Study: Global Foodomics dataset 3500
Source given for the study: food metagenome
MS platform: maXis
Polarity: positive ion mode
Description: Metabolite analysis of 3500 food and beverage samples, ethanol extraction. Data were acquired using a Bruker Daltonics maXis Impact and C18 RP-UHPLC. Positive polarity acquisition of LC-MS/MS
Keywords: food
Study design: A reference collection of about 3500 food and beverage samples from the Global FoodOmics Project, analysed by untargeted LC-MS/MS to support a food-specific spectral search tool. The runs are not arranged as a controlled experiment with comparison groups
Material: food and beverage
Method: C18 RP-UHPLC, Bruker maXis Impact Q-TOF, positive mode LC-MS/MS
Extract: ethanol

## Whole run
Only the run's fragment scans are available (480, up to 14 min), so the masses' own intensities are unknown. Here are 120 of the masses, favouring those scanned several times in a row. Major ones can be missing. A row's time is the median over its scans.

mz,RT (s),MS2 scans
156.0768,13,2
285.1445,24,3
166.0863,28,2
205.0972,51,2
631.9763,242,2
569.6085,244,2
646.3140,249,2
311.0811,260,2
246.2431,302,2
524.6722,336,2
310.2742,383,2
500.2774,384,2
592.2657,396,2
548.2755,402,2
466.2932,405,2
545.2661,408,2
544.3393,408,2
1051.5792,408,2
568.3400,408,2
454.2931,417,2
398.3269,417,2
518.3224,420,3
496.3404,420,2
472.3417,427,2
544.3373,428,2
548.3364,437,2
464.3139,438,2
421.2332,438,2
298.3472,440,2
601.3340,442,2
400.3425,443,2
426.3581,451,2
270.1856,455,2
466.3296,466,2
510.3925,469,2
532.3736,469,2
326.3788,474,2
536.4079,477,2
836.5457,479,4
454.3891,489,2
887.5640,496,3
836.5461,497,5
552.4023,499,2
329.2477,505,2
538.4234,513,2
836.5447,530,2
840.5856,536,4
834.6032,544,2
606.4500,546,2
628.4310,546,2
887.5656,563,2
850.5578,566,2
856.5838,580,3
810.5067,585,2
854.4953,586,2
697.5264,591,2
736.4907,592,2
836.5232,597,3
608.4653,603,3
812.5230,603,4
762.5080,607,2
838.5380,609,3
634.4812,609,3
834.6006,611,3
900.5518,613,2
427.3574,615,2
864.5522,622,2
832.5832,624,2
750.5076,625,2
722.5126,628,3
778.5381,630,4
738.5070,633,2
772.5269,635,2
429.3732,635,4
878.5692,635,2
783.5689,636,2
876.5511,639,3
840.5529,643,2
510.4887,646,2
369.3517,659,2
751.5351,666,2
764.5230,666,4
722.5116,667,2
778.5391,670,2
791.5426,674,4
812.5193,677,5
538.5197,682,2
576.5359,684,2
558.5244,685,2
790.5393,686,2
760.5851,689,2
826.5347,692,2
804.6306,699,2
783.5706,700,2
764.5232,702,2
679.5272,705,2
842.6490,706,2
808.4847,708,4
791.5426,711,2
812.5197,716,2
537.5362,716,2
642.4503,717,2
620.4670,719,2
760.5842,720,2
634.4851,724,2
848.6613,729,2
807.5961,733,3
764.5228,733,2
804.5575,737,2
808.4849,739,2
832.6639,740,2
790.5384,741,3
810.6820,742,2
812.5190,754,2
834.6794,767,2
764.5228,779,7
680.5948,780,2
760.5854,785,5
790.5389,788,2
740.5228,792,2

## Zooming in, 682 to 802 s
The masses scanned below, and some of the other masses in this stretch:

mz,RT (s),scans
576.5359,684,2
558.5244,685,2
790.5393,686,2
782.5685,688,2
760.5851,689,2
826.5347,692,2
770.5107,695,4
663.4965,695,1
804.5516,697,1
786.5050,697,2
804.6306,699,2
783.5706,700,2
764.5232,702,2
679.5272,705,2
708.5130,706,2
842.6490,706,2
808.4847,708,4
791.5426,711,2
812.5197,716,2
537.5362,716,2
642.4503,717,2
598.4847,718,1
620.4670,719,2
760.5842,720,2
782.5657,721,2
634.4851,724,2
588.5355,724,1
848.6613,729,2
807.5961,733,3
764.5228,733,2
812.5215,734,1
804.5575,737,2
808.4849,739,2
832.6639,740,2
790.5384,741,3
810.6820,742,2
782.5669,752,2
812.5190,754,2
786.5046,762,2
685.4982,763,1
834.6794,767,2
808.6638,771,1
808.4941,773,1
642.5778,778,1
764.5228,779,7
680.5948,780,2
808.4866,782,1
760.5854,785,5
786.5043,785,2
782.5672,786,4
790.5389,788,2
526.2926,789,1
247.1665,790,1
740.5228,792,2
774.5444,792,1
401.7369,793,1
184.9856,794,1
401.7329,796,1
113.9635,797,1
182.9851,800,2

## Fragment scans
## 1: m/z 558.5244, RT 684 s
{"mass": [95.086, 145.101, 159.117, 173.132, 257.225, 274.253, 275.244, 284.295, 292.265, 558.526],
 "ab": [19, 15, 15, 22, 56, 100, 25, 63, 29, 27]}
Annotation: Tentatively the lipid Cer 37:3;O2 (C37H69NO3, [M+H-H2O]+). Estimated probability 0.58.
Fragment ions: m/z 95.086 C7H11+; m/z 145.101 C11H13+; m/z 159.117 C12H15+; m/z 173.132 C13H17+; m/z 274.253 C19H32N+; m/z 284.295 C18H38NO+; m/z 558.526 C37H68NO2+ (precursor)

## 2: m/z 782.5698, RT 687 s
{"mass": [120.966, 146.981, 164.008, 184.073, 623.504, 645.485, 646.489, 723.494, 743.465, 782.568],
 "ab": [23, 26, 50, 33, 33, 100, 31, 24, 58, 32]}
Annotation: Likely formula C42H82NO8P ([M+Na]+, ion C42H82NNaO8P+). Estimated probability 0.82. Class: Glycerophospholipids. A better scan would help confirm this.
Fragment ions: m/z 164.008 C2H8NNaO4P+; m/z 723.494 C39H73NaO8P+ (loss of C3H9N); m/z 782.568 C42H82NNaO8P+ (precursor)

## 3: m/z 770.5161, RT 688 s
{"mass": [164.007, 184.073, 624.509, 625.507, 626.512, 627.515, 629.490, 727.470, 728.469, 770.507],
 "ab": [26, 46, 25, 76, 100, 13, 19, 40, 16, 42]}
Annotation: Mass differences fit C3H6 to 728.469. Formula: undetermined. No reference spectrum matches.

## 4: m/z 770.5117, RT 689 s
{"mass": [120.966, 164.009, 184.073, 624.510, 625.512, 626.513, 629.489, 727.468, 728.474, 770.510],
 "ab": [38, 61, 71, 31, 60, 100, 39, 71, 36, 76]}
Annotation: Formula: undetermined. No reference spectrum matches.

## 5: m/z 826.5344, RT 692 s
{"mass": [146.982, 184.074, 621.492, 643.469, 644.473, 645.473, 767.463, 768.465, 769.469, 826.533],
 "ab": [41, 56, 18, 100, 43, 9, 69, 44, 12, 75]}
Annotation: Likely formula C46H78NO8P ([M+Na]+, ion C46H78NNaO8P+). A better scan would help confirm this. Estimated probability 0.74.
Fragment ions: m/z 146.982 C2H5NaO4P+; m/z 621.492 C44H63NO+•; m/z 767.463 C43H69NaO8P+ (loss of C3H9N); m/z 826.533 C46H78NNaO8P+ (precursor)

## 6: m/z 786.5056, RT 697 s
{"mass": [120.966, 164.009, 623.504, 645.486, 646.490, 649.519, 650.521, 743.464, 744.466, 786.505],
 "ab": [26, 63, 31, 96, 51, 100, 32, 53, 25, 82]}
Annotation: Best ion formula, uncertain: C43H74NNaO8P+. Estimated probability 0.74. Class: Glycerophospholipids.
Fragment ions: m/z 164.009 C2H8NNaO4P+; m/z 743.464 C41H69NaO8P+ (loss of C2H5N); m/z 786.505 C43H74NNaO8P+ (precursor)

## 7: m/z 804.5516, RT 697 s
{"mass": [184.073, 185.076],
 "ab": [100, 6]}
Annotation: Level 3: PC 38:7 | C46H78NO8P | [M+H]+. Only the total of carbons and double bonds is known.

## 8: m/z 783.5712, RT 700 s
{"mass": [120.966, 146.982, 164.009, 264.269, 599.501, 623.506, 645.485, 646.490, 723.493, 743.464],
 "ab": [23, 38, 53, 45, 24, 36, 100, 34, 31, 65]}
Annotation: Tentatively the lipid PC 34:1 (C42H82NO8P, [M+Na]+). The selected precursor is its M+1 isotope peak. Estimated probability 0.57.

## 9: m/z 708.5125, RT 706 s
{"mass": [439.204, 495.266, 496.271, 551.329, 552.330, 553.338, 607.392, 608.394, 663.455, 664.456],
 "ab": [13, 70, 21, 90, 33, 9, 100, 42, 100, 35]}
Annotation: Mass differences fit C2H7N to 663.455. Formula candidates: C44H71NO4P+ 0.09. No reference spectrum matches.

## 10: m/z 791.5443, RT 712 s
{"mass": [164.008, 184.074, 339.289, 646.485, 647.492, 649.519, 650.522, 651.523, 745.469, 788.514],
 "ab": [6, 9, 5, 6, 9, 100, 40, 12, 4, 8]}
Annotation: Best ion formula, uncertain: C45H77NO8P+. The selected precursor is its M+1 isotope peak. Estimated probability 0.52.

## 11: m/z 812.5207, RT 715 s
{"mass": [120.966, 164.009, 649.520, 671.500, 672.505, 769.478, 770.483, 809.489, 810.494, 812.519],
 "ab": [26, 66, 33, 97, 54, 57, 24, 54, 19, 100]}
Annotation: The ion is C45H76NNaO8P+.

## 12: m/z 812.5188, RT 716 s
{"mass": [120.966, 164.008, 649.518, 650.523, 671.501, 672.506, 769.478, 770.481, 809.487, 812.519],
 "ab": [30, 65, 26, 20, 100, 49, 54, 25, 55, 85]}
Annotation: The ion is C45H76NNaO8P+. Estimated probability 0.94. Class: Glycerophospholipids.
Fragment ions: m/z 164.008 C2H8NNaO4P+; m/z 650.523 C41H71NaO4+•; m/z 671.501 C43H68NaO4+; m/z 769.478 C43H71NaO8P+ (loss of C2H5N); m/z 812.519 C45H76NNaO8P+ (precursor)

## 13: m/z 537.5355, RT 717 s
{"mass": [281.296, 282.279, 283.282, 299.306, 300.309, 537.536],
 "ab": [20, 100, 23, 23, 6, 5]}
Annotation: [M+H]+ of C34H68N2O2; a weak lead is N-[2-(hexadecanoylamino)ethyl]hexadecanamide, CCCCCCCCCCCCCCCC(=O)NCCNC(=O)CCCCCCCCCCCCCCC or something close to it. Estimated probability 0.68. Class: Fatty Acyls.
Fragment ions: m/z 281.296 C18H37N2+; m/z 282.279 C18H36NO+; m/z 299.306 C18H39N2O+; m/z 537.536 C34H69N2O2+ (precursor)

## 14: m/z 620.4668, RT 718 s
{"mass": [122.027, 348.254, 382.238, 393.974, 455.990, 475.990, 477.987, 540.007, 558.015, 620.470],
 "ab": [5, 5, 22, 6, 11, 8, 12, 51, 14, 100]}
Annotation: Best ion formula, uncertain: C35H67NNaO4S+. Another ion of the same compound would help confirm this.

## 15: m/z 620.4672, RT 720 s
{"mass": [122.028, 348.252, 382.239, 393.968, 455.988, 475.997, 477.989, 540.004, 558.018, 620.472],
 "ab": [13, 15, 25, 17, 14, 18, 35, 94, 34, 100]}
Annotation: Best ion formula, uncertain: C35H67NNaO4S+. Another ion of the same compound would help confirm this. Much of the strong signal is not assigned to this ion.

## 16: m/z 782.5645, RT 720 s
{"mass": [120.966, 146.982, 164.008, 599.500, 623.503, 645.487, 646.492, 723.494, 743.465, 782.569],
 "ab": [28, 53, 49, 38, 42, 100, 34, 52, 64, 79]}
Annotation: Best ion formula, uncertain: C42H82NNaO8P+. A better scan would help confirm this. Estimated probability 0.51.
Fragment ions: m/z 146.982 C2H5NaO4P+; m/z 164.008 C2H8NNaO4P+; m/z 599.500 C37H68NaO4+; m/z 723.494 C39H73NaO8P+ (loss of C3H9N); m/z 782.569 C42H82NNaO8P+ (precursor)

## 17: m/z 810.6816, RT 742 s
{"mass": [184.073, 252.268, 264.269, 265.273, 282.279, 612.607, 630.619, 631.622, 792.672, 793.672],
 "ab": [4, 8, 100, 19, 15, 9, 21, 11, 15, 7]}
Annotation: [M+H]+ of HexCer 18:1;O2/24:1, C48H91NO8 (rule-based lipid annotation). Double-bond positions are not determined.
Fragment ions: m/z 252.268 C17H34N+; m/z 264.269 C18H34N+; m/z 282.279 C18H36NO+; m/z 612.607 C42H78NO+; m/z 630.619 C42H80NO2+; m/z 792.672 C48H90NO7+ (loss of H2O)

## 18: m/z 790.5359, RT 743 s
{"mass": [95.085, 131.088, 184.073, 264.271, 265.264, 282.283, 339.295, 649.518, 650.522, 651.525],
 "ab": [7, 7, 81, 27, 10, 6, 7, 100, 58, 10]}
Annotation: The ion is C45H77NO8P+.

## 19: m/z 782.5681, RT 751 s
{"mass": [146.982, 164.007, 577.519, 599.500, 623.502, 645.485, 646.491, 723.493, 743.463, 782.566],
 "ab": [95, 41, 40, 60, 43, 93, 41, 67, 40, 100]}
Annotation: Likely the lipid PC 34:1 (C42H82NO8P, [M+Na]+). Estimated probability 0.76.
Fragment ions: m/z 146.982 C2H5NaO4P+; m/z 599.500 C37H68NaO4+; m/z 723.493 C39H73NaO8P+ (loss of C3H9N); m/z 782.566 C42H82NNaO8P+ (precursor)

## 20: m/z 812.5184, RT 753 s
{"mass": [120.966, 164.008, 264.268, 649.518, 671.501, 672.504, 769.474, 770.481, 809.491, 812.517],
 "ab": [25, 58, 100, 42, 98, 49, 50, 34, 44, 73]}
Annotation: The ion is C45H76NNaO8P+. Another ion of the same compound would help confirm this.

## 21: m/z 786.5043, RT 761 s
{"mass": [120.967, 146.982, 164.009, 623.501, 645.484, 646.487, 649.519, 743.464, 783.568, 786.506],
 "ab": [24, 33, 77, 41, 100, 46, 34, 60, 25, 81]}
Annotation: The ion is C43H74NNaO8P+. Estimated probability 0.98.
Fragment ions: m/z 146.982 C2H5NaO4P+; m/z 164.009 C2H8NNaO4P+; m/z 649.519 C41H70NaO4+; m/z 743.464 C41H69NaO8P+ (loss of C2H5N); m/z 786.506 C43H74NNaO8P+ (precursor)

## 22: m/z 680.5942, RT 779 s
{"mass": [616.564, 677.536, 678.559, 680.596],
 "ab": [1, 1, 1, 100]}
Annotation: The ion is C43H79NNaO3+. Another ion of the same compound would help confirm this.

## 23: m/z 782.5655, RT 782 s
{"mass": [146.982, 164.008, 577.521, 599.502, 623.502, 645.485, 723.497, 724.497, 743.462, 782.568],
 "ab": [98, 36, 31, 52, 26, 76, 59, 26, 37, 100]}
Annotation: Best ion formula, uncertain: C42H82NNaO8P+. Estimated probability 0.74. Class: Glycerophospholipids. A better scan would help confirm this.
Fragment ions: m/z 146.982 C2H5NaO4P+; m/z 164.008 C2H8NNaO4P+; m/z 577.521 C37H69O4+; m/z 723.497 C39H73NaO8P+ (loss of C3H9N); m/z 782.568 C42H82NNaO8P+ (precursor)

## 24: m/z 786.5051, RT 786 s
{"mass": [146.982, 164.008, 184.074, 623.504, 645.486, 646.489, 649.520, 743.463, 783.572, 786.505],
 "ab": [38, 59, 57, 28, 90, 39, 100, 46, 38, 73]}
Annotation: Best ion formula, uncertain: C43H74NNaO8P+. Estimated probability 0.74. Class: Glycerophospholipids.
Fragment ions: m/z 146.982 C2H5NaO4P+; m/z 164.008 C2H8NNaO4P+; m/z 623.504 C41H67O4+; m/z 645.486 C41H66NaO4+; m/z 743.463 C41H69NaO8P+ (loss of C2H5N); m/z 786.505 C43H74NNaO8P+ (precursor)

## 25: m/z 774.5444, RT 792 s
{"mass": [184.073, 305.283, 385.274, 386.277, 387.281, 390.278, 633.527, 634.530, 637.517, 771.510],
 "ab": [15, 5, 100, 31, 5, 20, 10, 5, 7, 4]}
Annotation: The ion is C45H77NO7P+. Estimated probability 0.97. Class: Glycerophospholipids.
Fragment ions: m/z 305.283 C21H37O+; m/z 385.274 C25H37O3+; m/z 390.278 C20H41NO4P+; m/z 633.527 C43H69O3+

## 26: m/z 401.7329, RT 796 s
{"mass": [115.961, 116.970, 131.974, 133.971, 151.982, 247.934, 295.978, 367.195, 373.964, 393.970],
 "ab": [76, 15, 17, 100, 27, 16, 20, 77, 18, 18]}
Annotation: Reads as inorganic or metal-containing ion. Estimated probability 0.65.

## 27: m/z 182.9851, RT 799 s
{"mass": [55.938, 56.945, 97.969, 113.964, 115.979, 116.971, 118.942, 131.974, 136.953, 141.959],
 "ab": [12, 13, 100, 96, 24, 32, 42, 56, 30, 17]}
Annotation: Reads as inorganic or metal-containing ion. Estimated probability 0.80.

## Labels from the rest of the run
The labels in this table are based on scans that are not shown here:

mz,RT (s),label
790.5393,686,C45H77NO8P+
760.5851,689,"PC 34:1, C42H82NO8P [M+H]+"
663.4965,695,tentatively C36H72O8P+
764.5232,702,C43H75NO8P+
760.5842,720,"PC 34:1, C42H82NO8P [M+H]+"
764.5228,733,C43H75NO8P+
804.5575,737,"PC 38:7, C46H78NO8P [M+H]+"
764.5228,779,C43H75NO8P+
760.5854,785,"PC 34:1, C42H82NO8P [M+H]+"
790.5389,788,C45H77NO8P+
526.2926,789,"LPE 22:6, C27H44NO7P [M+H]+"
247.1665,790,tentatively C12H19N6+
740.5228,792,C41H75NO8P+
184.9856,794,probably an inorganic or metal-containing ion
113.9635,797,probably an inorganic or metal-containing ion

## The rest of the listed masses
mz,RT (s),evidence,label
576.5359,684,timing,probably [M+H]+ of the molecule that gives 558.5244 (tentatively Cer 37:3;O2)
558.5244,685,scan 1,"tentatively Cer 37:3;O2, C37H69NO3 [M+H-H2O]+"
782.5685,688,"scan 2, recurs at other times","probably C42H82NO8P [M+Na]+ (perhaps background, or a peak's tail)"
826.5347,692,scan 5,probably C46H78NO8P [M+Na]+
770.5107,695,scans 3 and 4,unknown
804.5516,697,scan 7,"PC 38:7, C46H78NO8P [M+H]+"
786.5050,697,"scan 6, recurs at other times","tentatively C43H74NNaO8P+ (perhaps background, or a peak's tail)"
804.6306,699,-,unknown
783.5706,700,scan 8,perhaps an isotope peak of C42H82NNaO8P+
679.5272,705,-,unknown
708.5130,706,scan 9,unknown
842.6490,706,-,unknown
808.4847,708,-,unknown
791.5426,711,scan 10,perhaps an isotope peak of C45H77NO8P+
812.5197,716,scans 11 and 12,probably C45H76NNaO8P+
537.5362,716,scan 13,"tentatively N-[2-(hexadecanoylamino)ethyl]hexadecanamide or an isomer, C34H68N2O2 [M+H]+, usually a lab contaminant"
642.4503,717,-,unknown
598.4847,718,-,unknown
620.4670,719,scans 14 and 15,tentatively C35H67NNaO4S+
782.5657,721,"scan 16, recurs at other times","tentatively C42H82NNaO8P+ (perhaps background, or a peak's tail)"
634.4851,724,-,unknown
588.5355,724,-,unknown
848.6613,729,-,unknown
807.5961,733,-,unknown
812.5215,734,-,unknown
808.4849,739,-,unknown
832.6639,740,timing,probably [M+Na]+ of the molecule that gives 810.6820 (HexCer 18:1;O2/24:1)
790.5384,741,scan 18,probably C45H77NO8P+
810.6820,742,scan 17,"HexCer 18:1;O2/24:1, C48H91NO8 [M+H]+"
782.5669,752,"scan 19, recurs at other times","likely PC 34:1, C42H82NO8P [M+Na]+ (perhaps background, or a peak's tail)"
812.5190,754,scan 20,probably C45H76NNaO8P+
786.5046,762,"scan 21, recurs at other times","C43H74NNaO8P+ (perhaps background, or a peak's tail)"
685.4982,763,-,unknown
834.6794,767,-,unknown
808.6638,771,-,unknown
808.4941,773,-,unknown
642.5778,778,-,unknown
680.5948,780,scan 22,probably C43H79NNaO3+
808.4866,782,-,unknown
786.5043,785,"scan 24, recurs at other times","tentatively C43H74NNaO8P+ (perhaps background, or a peak's tail)"
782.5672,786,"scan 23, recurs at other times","tentatively C42H82NNaO8P+ (perhaps background, or a peak's tail)"
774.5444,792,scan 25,C45H77NO7P+
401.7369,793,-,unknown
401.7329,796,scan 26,probably an inorganic or metal-containing ion
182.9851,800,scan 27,probably an inorganic or metal-containing ion

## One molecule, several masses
- At 685 s, 2 masses probably come from one molecule, tentatively Cer 37:3;O2 (C37H69NO3): 558.5244 [M+H-H2O]+ and 576.5359 [M+H]+.
- At 742 s, 2 masses probably come from one molecule, HexCer 18:1;O2/24:1 (C48H91NO8): 810.6820 [M+H]+ and 832.6639 [M+Na]+.